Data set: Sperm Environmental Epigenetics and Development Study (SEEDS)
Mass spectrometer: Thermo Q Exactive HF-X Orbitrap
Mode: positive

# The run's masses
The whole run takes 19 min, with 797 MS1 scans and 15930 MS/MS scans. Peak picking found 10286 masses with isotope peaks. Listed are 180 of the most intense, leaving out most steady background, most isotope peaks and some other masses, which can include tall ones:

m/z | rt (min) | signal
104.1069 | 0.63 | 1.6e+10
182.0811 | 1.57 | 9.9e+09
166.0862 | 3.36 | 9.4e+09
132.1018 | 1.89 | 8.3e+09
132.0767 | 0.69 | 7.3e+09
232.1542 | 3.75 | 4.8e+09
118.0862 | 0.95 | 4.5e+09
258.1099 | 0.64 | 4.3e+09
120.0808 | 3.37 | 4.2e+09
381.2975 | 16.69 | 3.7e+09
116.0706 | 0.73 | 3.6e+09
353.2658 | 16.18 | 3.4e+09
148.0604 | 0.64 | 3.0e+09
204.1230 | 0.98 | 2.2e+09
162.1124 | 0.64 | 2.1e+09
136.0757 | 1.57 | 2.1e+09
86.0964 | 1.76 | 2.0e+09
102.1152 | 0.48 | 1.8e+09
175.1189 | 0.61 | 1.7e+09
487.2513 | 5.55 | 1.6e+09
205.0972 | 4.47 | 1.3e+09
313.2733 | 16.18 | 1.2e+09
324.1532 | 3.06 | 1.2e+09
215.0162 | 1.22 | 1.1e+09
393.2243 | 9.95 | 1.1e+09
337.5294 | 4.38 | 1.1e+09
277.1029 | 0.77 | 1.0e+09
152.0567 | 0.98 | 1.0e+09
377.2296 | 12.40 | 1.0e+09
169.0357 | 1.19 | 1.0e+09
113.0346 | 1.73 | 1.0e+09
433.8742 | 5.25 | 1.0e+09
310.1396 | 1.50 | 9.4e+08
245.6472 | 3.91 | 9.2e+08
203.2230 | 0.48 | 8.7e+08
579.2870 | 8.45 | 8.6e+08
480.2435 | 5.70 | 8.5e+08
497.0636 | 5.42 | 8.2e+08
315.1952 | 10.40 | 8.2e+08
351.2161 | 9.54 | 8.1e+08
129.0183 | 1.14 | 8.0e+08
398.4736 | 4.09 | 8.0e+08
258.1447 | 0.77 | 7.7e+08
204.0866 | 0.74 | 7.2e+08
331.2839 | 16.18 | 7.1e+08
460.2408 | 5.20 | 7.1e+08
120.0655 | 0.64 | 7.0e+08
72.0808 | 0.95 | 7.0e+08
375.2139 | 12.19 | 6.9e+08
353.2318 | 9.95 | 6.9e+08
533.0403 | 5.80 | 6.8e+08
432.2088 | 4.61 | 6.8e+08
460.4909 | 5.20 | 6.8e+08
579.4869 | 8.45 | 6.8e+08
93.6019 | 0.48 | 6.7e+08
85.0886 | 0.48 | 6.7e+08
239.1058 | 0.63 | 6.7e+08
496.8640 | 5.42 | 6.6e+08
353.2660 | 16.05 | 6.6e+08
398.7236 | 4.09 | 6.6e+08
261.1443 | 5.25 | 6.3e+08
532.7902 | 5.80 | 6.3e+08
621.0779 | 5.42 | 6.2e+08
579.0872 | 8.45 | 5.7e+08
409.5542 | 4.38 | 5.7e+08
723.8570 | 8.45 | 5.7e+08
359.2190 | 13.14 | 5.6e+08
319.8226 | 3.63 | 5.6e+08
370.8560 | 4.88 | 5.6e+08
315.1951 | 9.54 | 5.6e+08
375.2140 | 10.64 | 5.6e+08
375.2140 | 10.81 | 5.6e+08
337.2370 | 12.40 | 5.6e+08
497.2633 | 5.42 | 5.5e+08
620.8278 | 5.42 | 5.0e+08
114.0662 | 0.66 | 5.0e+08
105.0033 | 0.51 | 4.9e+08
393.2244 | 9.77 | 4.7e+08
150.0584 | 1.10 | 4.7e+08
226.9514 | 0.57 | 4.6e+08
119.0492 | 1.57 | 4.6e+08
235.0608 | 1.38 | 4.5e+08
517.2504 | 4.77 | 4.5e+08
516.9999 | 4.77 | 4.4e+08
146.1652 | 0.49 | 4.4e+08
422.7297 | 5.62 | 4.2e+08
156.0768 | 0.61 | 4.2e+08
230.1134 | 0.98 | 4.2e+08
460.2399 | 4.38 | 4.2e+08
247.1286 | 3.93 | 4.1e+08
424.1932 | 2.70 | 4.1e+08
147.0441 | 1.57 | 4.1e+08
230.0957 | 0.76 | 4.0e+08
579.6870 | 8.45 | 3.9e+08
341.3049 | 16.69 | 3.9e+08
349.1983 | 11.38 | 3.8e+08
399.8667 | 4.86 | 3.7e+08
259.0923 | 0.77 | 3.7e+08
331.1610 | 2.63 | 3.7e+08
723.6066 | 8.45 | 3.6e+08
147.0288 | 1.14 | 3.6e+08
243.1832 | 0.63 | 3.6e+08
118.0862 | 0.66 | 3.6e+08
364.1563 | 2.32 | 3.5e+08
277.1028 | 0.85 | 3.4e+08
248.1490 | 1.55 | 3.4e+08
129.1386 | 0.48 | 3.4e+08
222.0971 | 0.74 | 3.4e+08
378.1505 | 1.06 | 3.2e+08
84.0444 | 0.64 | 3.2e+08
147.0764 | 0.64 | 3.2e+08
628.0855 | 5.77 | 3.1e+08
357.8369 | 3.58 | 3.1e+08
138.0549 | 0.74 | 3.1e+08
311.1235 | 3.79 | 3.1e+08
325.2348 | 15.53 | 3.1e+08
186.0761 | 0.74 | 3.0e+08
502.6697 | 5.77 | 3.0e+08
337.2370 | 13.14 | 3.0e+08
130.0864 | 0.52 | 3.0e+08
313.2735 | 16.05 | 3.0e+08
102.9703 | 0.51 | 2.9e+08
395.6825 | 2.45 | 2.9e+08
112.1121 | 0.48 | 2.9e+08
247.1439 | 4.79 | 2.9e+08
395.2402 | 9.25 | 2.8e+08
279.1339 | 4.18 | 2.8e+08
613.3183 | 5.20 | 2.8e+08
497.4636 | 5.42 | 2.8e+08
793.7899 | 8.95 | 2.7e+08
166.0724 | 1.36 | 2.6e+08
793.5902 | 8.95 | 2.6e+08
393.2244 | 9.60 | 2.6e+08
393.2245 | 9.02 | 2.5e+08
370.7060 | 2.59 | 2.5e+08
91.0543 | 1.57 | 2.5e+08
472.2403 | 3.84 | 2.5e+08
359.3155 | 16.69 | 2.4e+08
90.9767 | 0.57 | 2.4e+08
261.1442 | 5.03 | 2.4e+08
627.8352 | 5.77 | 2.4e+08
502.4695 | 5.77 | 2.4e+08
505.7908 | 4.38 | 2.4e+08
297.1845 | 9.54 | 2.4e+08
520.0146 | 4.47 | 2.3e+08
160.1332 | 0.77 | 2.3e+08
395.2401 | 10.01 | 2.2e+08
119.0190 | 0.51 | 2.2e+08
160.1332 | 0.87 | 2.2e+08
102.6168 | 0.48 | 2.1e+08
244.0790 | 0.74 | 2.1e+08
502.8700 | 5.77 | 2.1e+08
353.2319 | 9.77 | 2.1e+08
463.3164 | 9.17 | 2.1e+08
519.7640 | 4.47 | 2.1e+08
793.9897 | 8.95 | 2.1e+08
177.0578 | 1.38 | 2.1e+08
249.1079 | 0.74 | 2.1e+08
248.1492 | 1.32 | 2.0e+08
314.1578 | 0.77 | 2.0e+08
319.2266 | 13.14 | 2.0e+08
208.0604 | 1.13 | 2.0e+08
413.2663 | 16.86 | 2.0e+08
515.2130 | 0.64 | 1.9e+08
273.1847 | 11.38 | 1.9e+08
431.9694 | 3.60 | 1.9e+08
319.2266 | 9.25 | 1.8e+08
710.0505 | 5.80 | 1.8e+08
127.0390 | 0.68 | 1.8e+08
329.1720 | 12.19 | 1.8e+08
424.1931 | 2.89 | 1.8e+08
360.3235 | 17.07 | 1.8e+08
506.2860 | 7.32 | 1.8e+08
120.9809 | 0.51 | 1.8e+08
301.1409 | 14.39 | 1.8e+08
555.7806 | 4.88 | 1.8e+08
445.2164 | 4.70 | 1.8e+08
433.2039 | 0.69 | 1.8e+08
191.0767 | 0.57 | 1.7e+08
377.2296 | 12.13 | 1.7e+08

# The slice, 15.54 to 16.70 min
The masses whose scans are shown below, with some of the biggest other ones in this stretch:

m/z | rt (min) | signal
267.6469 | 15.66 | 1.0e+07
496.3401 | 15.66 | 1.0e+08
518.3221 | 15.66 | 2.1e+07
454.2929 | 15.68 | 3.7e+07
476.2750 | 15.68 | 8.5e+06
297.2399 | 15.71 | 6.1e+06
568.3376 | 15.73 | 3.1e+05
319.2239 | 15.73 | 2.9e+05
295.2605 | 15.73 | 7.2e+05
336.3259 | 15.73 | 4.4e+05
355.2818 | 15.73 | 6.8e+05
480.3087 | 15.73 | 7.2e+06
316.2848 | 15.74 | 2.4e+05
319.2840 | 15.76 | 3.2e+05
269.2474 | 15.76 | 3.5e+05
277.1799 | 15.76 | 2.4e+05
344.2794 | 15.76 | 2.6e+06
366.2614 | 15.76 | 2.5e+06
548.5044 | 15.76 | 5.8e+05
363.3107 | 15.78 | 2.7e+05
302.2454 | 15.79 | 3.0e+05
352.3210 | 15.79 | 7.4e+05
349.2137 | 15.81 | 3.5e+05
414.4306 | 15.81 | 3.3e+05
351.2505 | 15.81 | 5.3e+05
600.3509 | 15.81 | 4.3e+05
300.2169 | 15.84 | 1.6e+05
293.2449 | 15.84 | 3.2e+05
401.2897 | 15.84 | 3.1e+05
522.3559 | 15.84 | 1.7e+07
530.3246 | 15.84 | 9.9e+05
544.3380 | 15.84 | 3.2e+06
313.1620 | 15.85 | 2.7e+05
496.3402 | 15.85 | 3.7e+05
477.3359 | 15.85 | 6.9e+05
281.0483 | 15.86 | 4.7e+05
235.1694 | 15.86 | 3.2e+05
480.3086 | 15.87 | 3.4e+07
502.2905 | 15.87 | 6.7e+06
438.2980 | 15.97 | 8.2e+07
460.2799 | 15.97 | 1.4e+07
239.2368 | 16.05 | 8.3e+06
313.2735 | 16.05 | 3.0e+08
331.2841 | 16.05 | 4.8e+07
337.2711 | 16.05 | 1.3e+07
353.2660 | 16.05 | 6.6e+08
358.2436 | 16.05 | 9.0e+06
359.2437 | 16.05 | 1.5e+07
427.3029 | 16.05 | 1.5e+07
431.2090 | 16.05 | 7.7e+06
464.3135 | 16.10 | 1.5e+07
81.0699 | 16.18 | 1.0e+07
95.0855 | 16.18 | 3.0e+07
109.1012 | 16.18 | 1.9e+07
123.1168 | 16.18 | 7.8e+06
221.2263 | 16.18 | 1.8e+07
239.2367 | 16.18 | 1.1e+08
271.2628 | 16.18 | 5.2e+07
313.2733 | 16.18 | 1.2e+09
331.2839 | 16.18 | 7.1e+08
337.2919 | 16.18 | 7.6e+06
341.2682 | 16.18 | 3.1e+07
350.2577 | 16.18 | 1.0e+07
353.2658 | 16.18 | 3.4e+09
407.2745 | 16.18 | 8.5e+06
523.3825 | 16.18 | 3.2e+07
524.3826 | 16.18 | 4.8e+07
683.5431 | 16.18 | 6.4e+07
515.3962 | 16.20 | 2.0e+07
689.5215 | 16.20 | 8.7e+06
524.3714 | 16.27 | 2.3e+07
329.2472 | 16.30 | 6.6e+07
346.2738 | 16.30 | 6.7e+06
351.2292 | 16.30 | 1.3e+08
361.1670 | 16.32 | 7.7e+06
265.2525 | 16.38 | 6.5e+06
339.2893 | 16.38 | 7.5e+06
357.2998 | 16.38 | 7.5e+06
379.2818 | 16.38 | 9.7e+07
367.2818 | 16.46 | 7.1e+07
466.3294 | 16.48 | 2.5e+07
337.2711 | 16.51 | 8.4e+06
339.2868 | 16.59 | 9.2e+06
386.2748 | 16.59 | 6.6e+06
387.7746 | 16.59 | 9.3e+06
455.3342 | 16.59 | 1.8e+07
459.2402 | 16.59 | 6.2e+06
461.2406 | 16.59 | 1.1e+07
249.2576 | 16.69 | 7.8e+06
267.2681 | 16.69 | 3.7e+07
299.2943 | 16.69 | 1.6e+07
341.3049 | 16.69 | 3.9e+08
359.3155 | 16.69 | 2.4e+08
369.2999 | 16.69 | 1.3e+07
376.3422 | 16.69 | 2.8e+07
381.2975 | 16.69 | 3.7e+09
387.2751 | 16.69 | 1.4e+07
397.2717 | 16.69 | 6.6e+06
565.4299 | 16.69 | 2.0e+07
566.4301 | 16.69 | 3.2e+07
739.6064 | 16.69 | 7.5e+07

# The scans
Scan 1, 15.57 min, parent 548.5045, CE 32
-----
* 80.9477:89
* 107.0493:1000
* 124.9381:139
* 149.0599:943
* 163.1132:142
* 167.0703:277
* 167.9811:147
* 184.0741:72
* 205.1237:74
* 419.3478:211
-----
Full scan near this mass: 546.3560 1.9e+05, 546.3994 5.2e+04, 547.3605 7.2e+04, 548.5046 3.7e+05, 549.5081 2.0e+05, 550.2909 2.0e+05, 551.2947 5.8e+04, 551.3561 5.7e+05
[M+NH4]+ of C35H62O3; probably Irganox 1076, CCCCCCCCCCCCCCCCCCOC(=O)CCc1cc(C(C)(C)C)c(O)c(C(C)(C)C)c1 or a near isomer. Likely class: Fatty Acyls.
Annotated peaks:
107.0493 C7H7O+
149.0599 C9H9O2+
167.0703 C9H11O3+

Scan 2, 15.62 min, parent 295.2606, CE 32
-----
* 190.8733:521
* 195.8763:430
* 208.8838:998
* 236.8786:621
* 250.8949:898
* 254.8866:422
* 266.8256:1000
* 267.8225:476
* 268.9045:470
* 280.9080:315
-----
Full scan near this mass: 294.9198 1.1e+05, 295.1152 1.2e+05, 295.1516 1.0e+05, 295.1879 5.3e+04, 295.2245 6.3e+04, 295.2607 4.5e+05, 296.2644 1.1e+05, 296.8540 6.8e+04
Reads as inorganic or metal-containing ion. The spectrum may be mixed.

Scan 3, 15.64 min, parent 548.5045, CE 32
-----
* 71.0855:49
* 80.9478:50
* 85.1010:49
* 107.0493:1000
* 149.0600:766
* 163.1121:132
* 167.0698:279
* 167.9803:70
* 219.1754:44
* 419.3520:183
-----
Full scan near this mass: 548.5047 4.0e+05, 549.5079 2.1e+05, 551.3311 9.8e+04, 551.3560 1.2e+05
[M+NH4]+ of C35H62O3; probably Irganox 1076, CCCCCCCCCCCCCCCCCCOC(=O)CCc1cc(C(C)(C)C)c(O)c(C(C)(C)C)c1 or a near isomer. Likely class: Fatty Acyls.
Annotated peaks:
71.0855 C5H11+
85.1010 C6H13+
107.0493 C7H7O+
149.0600 C9H9O2+
163.1121 C11H15O+
167.0698 C9H11O3+
219.1754 C15H23O+
419.3520 C27H47O3+

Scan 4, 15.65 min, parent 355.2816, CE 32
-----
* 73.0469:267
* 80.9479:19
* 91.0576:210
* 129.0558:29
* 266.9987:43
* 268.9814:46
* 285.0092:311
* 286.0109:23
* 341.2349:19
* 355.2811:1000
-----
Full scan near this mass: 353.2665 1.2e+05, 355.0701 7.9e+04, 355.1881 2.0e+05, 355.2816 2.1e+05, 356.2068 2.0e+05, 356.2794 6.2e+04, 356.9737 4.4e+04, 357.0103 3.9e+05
Reads as siloxane background ion. The spectrum may be mixed.

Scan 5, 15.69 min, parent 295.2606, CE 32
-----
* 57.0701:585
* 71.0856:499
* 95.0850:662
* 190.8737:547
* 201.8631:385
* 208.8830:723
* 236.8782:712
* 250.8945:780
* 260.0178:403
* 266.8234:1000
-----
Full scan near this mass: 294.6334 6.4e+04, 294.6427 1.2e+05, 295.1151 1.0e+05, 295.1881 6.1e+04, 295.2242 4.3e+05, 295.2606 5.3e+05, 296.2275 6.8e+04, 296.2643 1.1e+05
Reads as inorganic or metal-containing ion. A better scan would help confirm this. The spectrum may be mixed.

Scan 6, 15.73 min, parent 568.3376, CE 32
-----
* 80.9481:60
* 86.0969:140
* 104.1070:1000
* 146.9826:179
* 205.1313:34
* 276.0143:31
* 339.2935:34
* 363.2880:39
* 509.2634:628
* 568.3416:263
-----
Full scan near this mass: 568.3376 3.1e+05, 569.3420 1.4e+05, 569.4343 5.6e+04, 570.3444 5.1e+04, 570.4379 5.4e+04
Likely formula C28H52NO7P ([M+Na]+, ion C28H52NNaO7P+).
Annotated peaks:
86.0969 C5H12N+
104.1070 C5H14NO+
146.9826 C2H5NaO4P+
509.2634 C25H43NaO7P+
568.3416 C28H52NNaO7P+ (precursor)

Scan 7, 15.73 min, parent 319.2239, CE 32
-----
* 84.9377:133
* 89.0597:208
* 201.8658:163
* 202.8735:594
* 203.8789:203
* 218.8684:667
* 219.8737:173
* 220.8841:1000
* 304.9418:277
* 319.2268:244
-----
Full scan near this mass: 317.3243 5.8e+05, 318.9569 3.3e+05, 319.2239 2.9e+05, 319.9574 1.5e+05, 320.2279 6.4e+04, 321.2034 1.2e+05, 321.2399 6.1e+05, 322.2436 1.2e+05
By mass alone: 89.0597 C4H9O2+. Commonly read as 89.0597 (polyethylene glycol unit), though other structures fit. Formula: undetermined. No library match. The spectrum may be mixed.

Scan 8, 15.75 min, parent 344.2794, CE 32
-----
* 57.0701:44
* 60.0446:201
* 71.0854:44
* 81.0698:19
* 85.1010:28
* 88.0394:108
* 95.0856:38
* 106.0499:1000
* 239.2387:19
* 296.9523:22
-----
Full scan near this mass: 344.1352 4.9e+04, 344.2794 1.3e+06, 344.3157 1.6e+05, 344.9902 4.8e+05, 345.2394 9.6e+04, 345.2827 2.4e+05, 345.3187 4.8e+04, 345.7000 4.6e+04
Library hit: Ser-C16:0; C19H37NO4; [M+H]+; CCCCCCCCCCCCCCCC(=O)NC(CO)C(=O)O. Chain isomers are possible.
Annotated peaks:
57.0701 C4H9+
60.0446 C2H6NO+
71.0854 C5H11+
81.0698 C6H9+
85.1010 C6H13+
88.0394 C3H6NO2+
95.0856 C7H11+
106.0499 C3H8NO3+

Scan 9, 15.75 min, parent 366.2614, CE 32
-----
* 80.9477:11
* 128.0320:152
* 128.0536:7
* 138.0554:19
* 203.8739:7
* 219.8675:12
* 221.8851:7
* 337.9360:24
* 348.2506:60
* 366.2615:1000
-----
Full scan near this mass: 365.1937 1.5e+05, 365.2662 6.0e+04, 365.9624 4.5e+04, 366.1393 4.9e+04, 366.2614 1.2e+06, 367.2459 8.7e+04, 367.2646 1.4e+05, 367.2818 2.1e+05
Appears at about the same time as scan 8, and together they fit one molecule, C19H37NO4, as [M+H]+ there and [M+Na]+ here. Tentatively Ser-C16:0, CCCCCCCCCCCCCCCC(=O)NC(CO)C(=O)O or a related isomer (C19H37NO4, [M+Na]+). Likely class: Carboxylic acids and derivatives.
Annotated peaks:
128.0320 C3H7NNaO3+
138.0554 C7H8NO2+
348.2506 C19H35NNaO3+
366.2615 C19H37NNaO4+ (precursor)

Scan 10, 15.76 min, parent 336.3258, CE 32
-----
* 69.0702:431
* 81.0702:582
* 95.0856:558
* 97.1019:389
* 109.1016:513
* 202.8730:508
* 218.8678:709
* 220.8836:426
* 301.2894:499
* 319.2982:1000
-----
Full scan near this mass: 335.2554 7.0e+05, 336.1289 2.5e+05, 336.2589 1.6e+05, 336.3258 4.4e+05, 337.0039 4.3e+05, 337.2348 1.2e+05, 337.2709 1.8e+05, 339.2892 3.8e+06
Ion formula C22H42NO+; adduct and structure open. The spectrum may be mixed.
Annotated peaks:
69.0702 C5H9+
81.0702 C6H9+
95.0856 C7H11+
97.1019 C7H13+
109.1016 C8H13+
301.2894 C22H37+

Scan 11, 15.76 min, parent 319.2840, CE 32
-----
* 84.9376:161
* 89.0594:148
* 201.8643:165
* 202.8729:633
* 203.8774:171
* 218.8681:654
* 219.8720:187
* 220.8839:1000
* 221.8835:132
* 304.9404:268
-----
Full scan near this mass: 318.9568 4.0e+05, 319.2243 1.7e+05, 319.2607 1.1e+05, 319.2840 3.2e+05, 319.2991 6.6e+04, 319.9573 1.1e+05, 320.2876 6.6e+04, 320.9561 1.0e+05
Best ion formula, uncertain: C18H39O4+. The call may need more than this one scan. Much of the strong signal is not assigned to this ion. The spectrum may be mixed.

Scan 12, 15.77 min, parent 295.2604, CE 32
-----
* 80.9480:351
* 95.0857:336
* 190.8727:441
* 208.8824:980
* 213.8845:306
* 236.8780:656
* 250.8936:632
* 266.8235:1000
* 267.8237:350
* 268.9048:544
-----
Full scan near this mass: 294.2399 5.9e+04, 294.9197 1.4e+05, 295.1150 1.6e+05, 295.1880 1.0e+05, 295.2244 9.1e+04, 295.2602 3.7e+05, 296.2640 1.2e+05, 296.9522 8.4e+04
Reads as inorganic or metal-containing ion. The spectrum may be mixed.

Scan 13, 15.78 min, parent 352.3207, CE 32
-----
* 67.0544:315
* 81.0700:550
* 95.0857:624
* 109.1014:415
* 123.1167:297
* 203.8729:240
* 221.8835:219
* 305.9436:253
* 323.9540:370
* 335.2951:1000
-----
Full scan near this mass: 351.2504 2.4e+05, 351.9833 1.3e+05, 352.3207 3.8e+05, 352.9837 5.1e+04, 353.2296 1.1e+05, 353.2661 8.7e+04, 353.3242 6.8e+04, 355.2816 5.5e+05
Likely formula C22H38O2 ([M+NH4]+, ion C22H42NO2+). Likely class: Fatty Acyls.
Annotated peaks:
67.0544 C5H7+
81.0700 C6H9+
95.0857 C7H11+
109.1014 C8H13+
123.1167 C9H15+
335.2951 C22H39O2+

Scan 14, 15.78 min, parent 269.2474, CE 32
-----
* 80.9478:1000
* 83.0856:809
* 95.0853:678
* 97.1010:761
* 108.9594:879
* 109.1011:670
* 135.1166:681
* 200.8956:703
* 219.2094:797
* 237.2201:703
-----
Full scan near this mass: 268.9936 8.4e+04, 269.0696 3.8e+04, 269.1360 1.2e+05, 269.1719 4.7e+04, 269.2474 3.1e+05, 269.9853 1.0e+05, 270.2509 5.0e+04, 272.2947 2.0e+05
Ion formula C17H33O2+; adduct and structure open. The spectrum may be mixed.

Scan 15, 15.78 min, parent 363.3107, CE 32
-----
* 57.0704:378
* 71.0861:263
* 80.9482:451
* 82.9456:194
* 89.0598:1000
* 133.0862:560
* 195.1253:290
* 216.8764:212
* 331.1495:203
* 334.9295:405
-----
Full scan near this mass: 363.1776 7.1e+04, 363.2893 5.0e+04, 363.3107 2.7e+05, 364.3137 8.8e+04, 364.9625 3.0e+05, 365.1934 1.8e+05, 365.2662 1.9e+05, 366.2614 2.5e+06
Tentatively 3,6,9,12-Tetraoxatetracosan-1-ol, CCCCCCCCCCCCOCCOCCOCCOCCO or a related isomer (C20H42O5, [M+H]+).
Structure candidates for C20H42O5 [M+H]+, most likely first:
3,6,9,12-Tetraoxatetracosan-1-ol, CCCCCCCCCCCCOCCOCCOCCOCCO 36%
2-[2-[2-[2-(3-methylundecoxy)ethoxy]ethoxy]ethoxy]ethanol, CCCCCCCCC(C)CCOCCOCCOCCOCCO 7%
2-[2-[2-[2-(2-methylundecoxy)ethoxy]ethoxy]ethoxy]ethanol, CCCCCCCCCC(C)COCCOCCOCCOCCO 5%
2-[2-[2-[2-(8-methylundecoxy)ethoxy]ethoxy]ethoxy]ethanol, CCCC(C)CCCCCCCOCCOCCOCCOCCO 5%
2-[2-[2-[2-(9-methylundecoxy)ethoxy]ethoxy]ethoxy]ethanol, CCC(C)CCCCCCCCOCCOCCOCCOCCO 4%
something else 43%
Annotated peaks:
57.0704 C4H9+
71.0861 C5H11+

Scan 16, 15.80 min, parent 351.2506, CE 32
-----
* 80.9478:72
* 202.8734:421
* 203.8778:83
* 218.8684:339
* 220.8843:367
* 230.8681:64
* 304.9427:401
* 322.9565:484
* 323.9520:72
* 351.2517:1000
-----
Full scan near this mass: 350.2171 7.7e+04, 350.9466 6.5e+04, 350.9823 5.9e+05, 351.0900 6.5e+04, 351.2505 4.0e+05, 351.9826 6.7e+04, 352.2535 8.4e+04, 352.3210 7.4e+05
Ion formula C19H36NaO4+; adduct and structure open. Another ion of the same compound would help confirm this. Much of the strong signal is not assigned to this ion. The spectrum may be mixed.

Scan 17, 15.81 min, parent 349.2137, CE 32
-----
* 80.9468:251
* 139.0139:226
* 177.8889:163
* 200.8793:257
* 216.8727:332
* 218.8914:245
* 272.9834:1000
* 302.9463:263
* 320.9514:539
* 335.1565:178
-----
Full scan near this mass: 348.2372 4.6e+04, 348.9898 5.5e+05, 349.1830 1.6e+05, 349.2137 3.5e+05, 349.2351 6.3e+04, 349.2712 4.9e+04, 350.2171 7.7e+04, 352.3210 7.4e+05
Best ion formula, uncertain: C19H34KO3+. Another ion of the same compound would help confirm this. The spectrum may be mixed.

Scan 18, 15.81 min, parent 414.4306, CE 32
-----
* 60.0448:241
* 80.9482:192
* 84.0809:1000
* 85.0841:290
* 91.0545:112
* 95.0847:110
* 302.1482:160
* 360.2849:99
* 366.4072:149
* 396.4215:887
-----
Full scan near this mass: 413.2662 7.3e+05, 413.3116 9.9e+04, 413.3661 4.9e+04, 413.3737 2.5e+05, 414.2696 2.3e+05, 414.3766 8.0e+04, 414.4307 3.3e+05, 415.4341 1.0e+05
Best ion formula, uncertain: C26H56NO2+.
Annotated peaks:
60.0448 C2H6NO+
84.0809 C5H10N+
95.0847 C7H11+
396.4215 C26H54NO+

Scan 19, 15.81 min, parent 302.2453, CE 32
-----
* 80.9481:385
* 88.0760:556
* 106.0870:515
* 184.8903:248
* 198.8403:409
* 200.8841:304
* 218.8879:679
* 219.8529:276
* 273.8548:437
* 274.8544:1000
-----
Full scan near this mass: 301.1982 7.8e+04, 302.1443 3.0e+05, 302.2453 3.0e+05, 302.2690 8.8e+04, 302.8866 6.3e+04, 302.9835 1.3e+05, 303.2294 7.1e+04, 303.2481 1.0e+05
Ion formula C18H33NNaO+; adduct and structure open. Another ion of the same compound would help confirm this. The spectrum may be mixed.

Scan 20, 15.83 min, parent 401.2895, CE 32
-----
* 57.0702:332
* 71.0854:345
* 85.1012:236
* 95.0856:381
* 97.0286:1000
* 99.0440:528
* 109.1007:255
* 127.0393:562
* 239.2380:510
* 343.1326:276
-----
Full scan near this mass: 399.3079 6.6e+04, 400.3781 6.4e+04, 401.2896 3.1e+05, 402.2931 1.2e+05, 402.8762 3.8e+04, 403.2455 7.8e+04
Ion formula C22H41O6+; adduct and structure open.
Annotated peaks:
57.0702 C4H9+
71.0854 C5H11+
85.1012 C6H13+
95.0856 C7H11+
97.0286 C5H5O2+
99.0440 C5H7O2+
109.1007 C8H13+
127.0393 C6H7O3+
239.2380 C16H31O+

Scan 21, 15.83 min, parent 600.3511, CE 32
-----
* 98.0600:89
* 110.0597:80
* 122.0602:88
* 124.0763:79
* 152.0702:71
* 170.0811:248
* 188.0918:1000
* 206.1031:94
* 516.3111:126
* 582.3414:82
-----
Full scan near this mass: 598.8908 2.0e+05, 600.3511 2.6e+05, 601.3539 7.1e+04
Ranked ion formulas (unconfirmed): C34H50NO8+ 0.54. Top candidate: [M+H]+ of C34H49NO8. If C34H50NO8+: assigned ions: 582.3414 C34H48NO7+, 516.3111 C33H42NO4+, 206.1031 C8H16NO5+, 188.0918 C8H14NO4+, 170.0811 C8H12NO3+, 152.0702 C8H10NO2+, 124.0763 C7H10NO+, 122.0602 C7H8NO+, 110.0597 C6H8NO+, 98.0600 C5H8NO+. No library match.

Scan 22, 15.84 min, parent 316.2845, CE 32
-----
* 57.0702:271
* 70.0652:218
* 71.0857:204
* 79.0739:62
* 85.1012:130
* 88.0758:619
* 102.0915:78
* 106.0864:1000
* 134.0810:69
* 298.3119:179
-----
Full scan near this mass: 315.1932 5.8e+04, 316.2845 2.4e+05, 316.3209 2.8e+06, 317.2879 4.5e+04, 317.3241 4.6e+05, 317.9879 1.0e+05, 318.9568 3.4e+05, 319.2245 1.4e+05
Likely formula C18H37NO3 ([M+H]+, ion C18H38NO3+). The spectrum may be mixed.
Structure candidates for C18H37NO3 [M+H]+, most likely first:
N,N-bis(2-hydroxyethyl)tetradecanamide, CCCCCCCCCCCCCC(=O)N(CCO)CCO 25%
something else 75%
Annotated peaks:
57.0702 C4H9+
70.0652 C4H8N+
71.0857 C5H11+
85.1012 C6H13+
88.0758 C4H10NO+
102.0915 C5H12NO+
106.0864 C4H12NO2+
134.0810 C5H12NO3+

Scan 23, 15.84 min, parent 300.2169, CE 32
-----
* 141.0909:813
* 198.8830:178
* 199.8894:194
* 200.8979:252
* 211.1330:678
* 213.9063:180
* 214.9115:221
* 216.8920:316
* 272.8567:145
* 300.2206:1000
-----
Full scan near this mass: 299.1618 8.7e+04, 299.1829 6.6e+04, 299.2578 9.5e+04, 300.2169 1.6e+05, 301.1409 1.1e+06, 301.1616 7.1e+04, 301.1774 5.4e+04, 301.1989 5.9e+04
By mass alone: 141.0909 C8H13O2+. Formula: undetermined. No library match.

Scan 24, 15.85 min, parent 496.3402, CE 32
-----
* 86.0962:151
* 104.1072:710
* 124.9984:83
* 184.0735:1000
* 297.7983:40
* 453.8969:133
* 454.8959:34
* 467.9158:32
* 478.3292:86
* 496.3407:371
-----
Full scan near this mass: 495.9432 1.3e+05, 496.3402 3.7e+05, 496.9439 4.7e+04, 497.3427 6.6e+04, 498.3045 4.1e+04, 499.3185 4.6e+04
Level 3: LPC 16:0 | C24H50NO7P | [M+H]+. Branching and the place of the chain on the backbone are not determined.
Annotated peaks:
86.0962 C5H12N+
104.1072 C5H14NO+
184.0735 C5H15NO4P+
478.3292 C24H49NO6P+
496.3407 C24H51NO7P+ (precursor)

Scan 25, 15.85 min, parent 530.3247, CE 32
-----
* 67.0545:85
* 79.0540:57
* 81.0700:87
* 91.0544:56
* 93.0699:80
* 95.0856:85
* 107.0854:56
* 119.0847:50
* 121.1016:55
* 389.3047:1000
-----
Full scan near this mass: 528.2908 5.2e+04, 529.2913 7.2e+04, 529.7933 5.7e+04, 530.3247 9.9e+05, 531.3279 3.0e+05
[M+H]+ of LPE 22:4, C27H48NO7P (rule-based lipid annotation).
Annotated peaks:
67.0545 C5H7+
79.0540 C6H7+
81.0700 C6H9+
91.0544 C7H7+
93.0699 C7H9+
95.0856 C7H11+
107.0854 C8H11+
119.0847 C9H11+
121.1016 C9H13+
389.3047 C25H41O3+

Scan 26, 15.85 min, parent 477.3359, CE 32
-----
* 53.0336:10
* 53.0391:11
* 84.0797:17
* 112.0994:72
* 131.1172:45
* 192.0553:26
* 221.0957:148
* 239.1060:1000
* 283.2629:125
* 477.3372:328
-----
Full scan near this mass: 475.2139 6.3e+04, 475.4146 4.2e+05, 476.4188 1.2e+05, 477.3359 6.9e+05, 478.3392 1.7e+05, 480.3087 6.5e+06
Likely formula C24H48N2O5S ([M+H]+, ion C24H49N2O5S+).
Structure candidates for C24H48N2O5S [M+H]+, most likely first:
CCCCCCCCCCCCCCCC(=O)OCCN1CCN(CCS(=O)(=O)O)CC1 (in silico) 23%
something else 77%
Annotated peaks:
131.1172 C6H15N2O+
283.2629 C18H35O2+
477.3372 C24H49N2O5S+ (precursor)

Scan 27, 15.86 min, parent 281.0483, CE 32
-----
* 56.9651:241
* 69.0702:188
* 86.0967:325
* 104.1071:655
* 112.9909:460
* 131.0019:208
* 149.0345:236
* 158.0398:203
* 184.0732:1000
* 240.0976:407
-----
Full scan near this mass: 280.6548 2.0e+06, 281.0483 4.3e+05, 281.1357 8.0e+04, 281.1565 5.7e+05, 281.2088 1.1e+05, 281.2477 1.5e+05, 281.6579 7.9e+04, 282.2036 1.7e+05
Reads as inorganic or metal-containing ion. A better scan would help confirm this. The spectrum may be mixed.

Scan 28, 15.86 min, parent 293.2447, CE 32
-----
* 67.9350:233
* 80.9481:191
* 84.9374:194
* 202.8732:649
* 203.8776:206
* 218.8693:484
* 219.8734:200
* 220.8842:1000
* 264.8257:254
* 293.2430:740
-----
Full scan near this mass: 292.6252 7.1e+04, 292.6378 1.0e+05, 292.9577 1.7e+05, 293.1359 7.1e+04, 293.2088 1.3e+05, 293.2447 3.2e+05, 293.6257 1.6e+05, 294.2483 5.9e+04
Reads as inorganic or metal-containing ion. The spectrum may be mixed.

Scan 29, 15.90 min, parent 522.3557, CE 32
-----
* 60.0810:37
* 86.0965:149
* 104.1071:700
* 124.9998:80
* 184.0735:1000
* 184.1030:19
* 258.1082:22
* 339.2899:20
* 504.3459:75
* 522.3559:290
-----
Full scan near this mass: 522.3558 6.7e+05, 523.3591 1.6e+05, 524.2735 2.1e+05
LPC 18:1, C26H52NO7P, [M+H]+; lysophosphatidylcholine by its class-specific fragments.
Annotated peaks:
86.0965 C5H12N+
104.1071 C5H14NO+
124.9998 C2H6O4P+
184.0735 C5H15NO4P+
504.3459 C26H51NO6P+
522.3559 C26H53NO7P+ (precursor)

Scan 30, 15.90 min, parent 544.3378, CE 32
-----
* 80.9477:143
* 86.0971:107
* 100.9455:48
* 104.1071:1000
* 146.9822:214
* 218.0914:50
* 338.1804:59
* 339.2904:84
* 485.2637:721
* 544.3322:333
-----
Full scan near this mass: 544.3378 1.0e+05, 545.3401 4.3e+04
Comes out with scan 29, and together they fit one molecule, C26H52NO7P, as [M+H]+ there and [M+Na]+ here. LPC 18:1, C26H52NO7P, [M+Na]+ (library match).
Annotated peaks:
86.0971 C5H12N+
104.1071 C5H14NO+
146.9822 C2H5NaO4P+
339.2904 C21H39O3+
485.2637 C23H43NaO7P+
544.3322 C26H52NNaO7P+ (precursor)

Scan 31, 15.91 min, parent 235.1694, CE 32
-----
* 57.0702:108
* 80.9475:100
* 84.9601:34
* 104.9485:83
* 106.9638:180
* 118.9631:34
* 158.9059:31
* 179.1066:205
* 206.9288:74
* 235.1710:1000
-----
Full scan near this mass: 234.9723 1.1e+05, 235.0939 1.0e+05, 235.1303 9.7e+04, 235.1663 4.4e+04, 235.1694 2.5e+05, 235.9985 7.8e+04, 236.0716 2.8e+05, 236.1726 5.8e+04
Mass differences fit C4H8 to 179.1066. By mass alone: 57.0702 C4H9+. Formula: undetermined. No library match. The spectrum may be mixed.

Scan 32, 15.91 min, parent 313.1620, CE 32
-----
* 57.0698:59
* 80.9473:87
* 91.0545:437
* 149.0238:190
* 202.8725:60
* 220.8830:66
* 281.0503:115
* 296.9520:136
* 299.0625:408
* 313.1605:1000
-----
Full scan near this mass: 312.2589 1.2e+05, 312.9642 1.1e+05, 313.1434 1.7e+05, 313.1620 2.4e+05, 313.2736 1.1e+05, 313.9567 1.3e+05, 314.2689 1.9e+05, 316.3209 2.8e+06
By mass alone: 91.0545 C7H7+, 57.0698 C4H9+. Commonly read as 91.0545 (benzyl or tropylium), though other structures fit. Formula: undetermined. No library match. The spectrum may be mixed.

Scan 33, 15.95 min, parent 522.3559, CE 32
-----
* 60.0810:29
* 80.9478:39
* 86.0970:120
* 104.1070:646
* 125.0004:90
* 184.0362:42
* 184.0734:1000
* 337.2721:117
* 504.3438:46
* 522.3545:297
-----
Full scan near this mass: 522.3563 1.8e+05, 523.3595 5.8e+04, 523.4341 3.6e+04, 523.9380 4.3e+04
Lipid: LPC 18:1 (C26H52NO7P, [M+H]+).
Annotated peaks:
86.0970 C5H12N+
104.1070 C5H14NO+
125.0004 C2H6O4P+
184.0362 C4H11NO5P+
184.0734 C5H15NO4P+
504.3438 C26H51NO6P+
522.3545 C26H53NO7P+ (precursor)

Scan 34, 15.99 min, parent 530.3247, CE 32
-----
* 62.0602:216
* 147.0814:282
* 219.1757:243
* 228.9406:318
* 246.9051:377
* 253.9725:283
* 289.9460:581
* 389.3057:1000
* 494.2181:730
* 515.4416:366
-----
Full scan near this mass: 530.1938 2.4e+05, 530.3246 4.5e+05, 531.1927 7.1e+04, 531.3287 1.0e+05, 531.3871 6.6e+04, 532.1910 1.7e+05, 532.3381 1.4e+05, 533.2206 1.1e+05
[M+H]+ of LPE 22:4, C27H48NO7P (rule-based lipid annotation).
Annotated peaks:
62.0602 C2H8NO+
147.0814 C10H11O+
389.3057 C25H41O3+

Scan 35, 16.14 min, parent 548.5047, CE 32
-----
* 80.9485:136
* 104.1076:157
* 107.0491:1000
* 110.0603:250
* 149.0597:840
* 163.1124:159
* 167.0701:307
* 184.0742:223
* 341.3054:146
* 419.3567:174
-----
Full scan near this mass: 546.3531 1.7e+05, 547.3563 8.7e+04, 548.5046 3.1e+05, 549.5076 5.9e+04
Ion formula C35H66NO3+; adduct and structure open. Likely class: Fatty Acyls.
Annotated peaks:
107.0491 C7H7O+
149.0597 C9H9O2+
163.1124 C11H15O+
167.0701 C9H11O3+
341.3054 C21H41O3+

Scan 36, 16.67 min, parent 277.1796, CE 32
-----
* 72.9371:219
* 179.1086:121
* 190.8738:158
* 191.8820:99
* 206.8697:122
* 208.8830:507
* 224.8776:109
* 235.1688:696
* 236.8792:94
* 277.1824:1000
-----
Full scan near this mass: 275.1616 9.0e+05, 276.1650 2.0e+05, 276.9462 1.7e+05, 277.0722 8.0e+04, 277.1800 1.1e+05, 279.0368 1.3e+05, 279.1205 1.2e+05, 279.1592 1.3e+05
Mass differences fit C2H2O to 235.1688. Formula: undetermined. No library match. The spectrum may be mixed.

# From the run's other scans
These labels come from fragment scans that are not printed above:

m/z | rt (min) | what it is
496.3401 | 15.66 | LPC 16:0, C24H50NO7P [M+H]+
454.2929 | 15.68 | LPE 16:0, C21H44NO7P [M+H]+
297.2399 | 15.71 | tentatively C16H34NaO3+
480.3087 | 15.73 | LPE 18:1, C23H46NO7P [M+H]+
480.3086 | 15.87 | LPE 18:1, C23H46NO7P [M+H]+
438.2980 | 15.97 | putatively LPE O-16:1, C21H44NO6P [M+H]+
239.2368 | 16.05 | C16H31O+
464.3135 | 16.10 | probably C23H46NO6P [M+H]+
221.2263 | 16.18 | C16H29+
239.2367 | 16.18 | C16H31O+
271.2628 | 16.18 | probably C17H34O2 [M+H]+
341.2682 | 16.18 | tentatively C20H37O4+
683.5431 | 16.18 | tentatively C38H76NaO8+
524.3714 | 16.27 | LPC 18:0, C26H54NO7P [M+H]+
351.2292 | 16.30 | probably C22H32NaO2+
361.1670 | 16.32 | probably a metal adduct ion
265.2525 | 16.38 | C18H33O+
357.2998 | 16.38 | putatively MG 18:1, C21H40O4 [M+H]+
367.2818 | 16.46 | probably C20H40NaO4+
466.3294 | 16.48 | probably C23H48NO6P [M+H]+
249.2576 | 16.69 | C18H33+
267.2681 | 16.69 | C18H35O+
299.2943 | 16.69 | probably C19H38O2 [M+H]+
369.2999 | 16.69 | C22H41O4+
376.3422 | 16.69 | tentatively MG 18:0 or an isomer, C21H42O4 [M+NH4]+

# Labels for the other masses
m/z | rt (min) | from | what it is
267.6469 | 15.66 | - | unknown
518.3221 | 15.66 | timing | probably [M+Na]+ of the molecule that gives 496.3401 (LPC 16:0)
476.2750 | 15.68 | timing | probably [M+Na]+ of the molecule that gives 454.2929 (LPE 16:0)
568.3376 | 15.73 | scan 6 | probably C28H52NO7P [M+Na]+
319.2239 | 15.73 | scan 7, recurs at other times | unknown (perhaps background, or a peak's tail)
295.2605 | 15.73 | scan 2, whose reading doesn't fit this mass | unknown
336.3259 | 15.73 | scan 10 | C22H42NO+ (the spectrum may be mixed)
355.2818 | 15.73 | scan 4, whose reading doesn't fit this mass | unknown
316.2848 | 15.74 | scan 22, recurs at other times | probably C18H37NO3 [M+H]+ (the spectrum may be mixed) (perhaps background, or a peak's tail)
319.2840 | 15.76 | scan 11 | tentatively C18H39O4+ (the spectrum may be mixed)
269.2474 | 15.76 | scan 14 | probably C17H33O2+ (the spectrum may be mixed)
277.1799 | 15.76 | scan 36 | unknown
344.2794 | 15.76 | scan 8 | putatively Ser-C16:0 or an isomer, C19H37NO4 [M+H]+
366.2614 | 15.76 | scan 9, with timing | probably [M+Na]+ of the molecule that gives 344.2794 (putatively Ser-C16:0 or an isomer)
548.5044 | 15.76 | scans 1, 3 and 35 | likely Irganox 1076 or an isomer, C35H62O3 [M+NH4]+, usually a lab contaminant
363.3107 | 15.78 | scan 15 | tentatively 3,6,9,12-Tetraoxatetracosan-1-ol or an isomer, C20H42O5 [M+H]+, usually a lab contaminant
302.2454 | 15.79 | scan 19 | probably C18H33NNaO+ (the spectrum may be mixed)
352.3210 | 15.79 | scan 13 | probably C22H38O2 [M+NH4]+
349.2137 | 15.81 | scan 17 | tentatively C19H34KO3+ (the spectrum may be mixed)
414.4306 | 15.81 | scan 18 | tentatively C26H56NO2+
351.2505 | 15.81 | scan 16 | probably C19H36NaO4+ (the spectrum may be mixed)
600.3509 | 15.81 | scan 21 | unknown
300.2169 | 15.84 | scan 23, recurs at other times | unknown (perhaps background, or a peak's tail)
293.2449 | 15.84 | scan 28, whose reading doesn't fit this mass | unknown
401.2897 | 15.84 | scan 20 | C22H41O6+
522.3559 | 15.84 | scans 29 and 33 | LPC 18:1, C26H52NO7P [M+H]+
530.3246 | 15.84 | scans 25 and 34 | LPE 22:4, C27H48NO7P [M+H]+
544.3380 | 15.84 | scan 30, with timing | probably [M+Na]+ of the molecule that gives 522.3559 (LPC 18:1)
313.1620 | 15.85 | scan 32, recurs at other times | unknown (perhaps background, or a peak's tail)
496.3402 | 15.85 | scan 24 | LPC 16:0, C24H50NO7P [M+H]+
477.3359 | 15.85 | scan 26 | probably C24H48N2O5S [M+H]+
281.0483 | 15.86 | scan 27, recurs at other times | probably an inorganic or metal-containing ion (perhaps background, or a peak's tail)
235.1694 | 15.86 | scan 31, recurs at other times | unknown (perhaps background, or a peak's tail)
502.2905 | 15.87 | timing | probably [M+Na]+ of the molecule that gives 480.3086 (LPE 18:1)
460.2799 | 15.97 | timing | probably [M+Na]+ of the molecule that gives 438.2980 (putatively LPE O-16:1)
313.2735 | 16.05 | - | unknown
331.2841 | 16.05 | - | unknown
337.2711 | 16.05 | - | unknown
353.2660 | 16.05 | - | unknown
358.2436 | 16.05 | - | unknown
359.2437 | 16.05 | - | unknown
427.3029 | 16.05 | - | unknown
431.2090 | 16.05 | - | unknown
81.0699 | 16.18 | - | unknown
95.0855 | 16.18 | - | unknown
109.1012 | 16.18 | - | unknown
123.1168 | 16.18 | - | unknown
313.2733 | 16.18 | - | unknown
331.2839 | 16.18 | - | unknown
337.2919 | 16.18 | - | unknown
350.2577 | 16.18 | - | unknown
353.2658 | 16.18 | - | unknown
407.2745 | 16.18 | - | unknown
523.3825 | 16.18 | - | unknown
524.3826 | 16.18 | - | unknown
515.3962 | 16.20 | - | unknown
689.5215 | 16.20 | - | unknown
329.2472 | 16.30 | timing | probably [M+H]+ of the molecule that gives 351.2292 (C22H32O2)
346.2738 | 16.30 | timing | probably [M+NH4]+ of the molecule that gives 351.2292 (C22H32O2)
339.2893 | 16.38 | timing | probably [M+H-H2O]+ of the molecule that gives 357.2998 (putatively MG 18:1)
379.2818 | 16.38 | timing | probably [M+Na]+ of the molecule that gives 357.2998 (putatively MG 18:1)
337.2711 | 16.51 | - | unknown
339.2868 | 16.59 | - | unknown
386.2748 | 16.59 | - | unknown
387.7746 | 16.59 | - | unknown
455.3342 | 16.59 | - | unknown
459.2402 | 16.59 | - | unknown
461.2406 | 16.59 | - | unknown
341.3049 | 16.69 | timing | probably [M+H-H2O]+ of the molecule that gives 376.3422 (tentatively MG 18:0 or an isomer)
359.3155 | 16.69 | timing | probably [M+H]+ of the molecule that gives 376.3422 (tentatively MG 18:0 or an isomer)
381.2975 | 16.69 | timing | probably [M+Na]+ of the molecule that gives 376.3422 (tentatively MG 18:0 or an isomer)
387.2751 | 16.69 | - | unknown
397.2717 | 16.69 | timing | probably [M+K]+ of the molecule that gives 376.3422 (tentatively MG 18:0 or an isomer)
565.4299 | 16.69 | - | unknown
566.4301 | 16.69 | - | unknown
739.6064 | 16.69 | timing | probably [2M+Na]+ of the molecule that gives 376.3422 (tentatively MG 18:0 or an isomer)

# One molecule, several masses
- At 15.66 min, 2 masses probably come from one molecule, LPC 16:0 (C24H50NO7P): 496.3401 [M+H]+ and 518.3221 [M+Na]+.
- At 15.68 min, 2 masses probably come from one molecule, LPE 16:0 (C21H44NO7P): 454.2929 [M+H]+ and 476.2750 [M+Na]+.
- At 15.76 min, 2 masses probably come from one molecule, putatively Ser-C16:0 or an isomer (C19H37NO4): 344.2794 [M+H]+ and 366.2614 [M+Na]+.
- At 15.84 min, 2 masses probably come from one molecule, LPC 18:1 (C26H52NO7P): 522.3559 [M+H]+ and 544.3380 [M+Na]+.
- At 15.87 min, 2 masses probably come from one molecule, LPE 18:1 (C23H46NO7P): 480.3086 [M+H]+ and 502.2905 [M+Na]+.
- At 15.97 min, 2 masses probably come from one molecule, putatively LPE O-16:1 (C21H44NO6P): 438.2980 [M+H]+ and 460.2799 [M+Na]+.
- At 16.30 min, 3 masses probably come from one molecule, C22H32O2: 351.2292 [M+Na]+, 329.2472 [M+H]+ and 346.2738 [M+NH4]+.
- At 16.38 min, 3 masses probably come from one molecule, putatively MG 18:1 (C21H40O4): 357.2998 [M+H]+, 379.2818 [M+Na]+ and 339.2893 [M+H-H2O]+.
- At 16.69 min, 6 masses probably come from one molecule, tentatively MG 18:0 or an isomer (C21H42O4): 376.3422 [M+NH4]+, 359.3155 [M+H]+, 381.2975 [M+Na]+, 397.2717 [M+K]+, 341.3049 [M+H-H2O]+ and 739.6064 [2M+Na]+.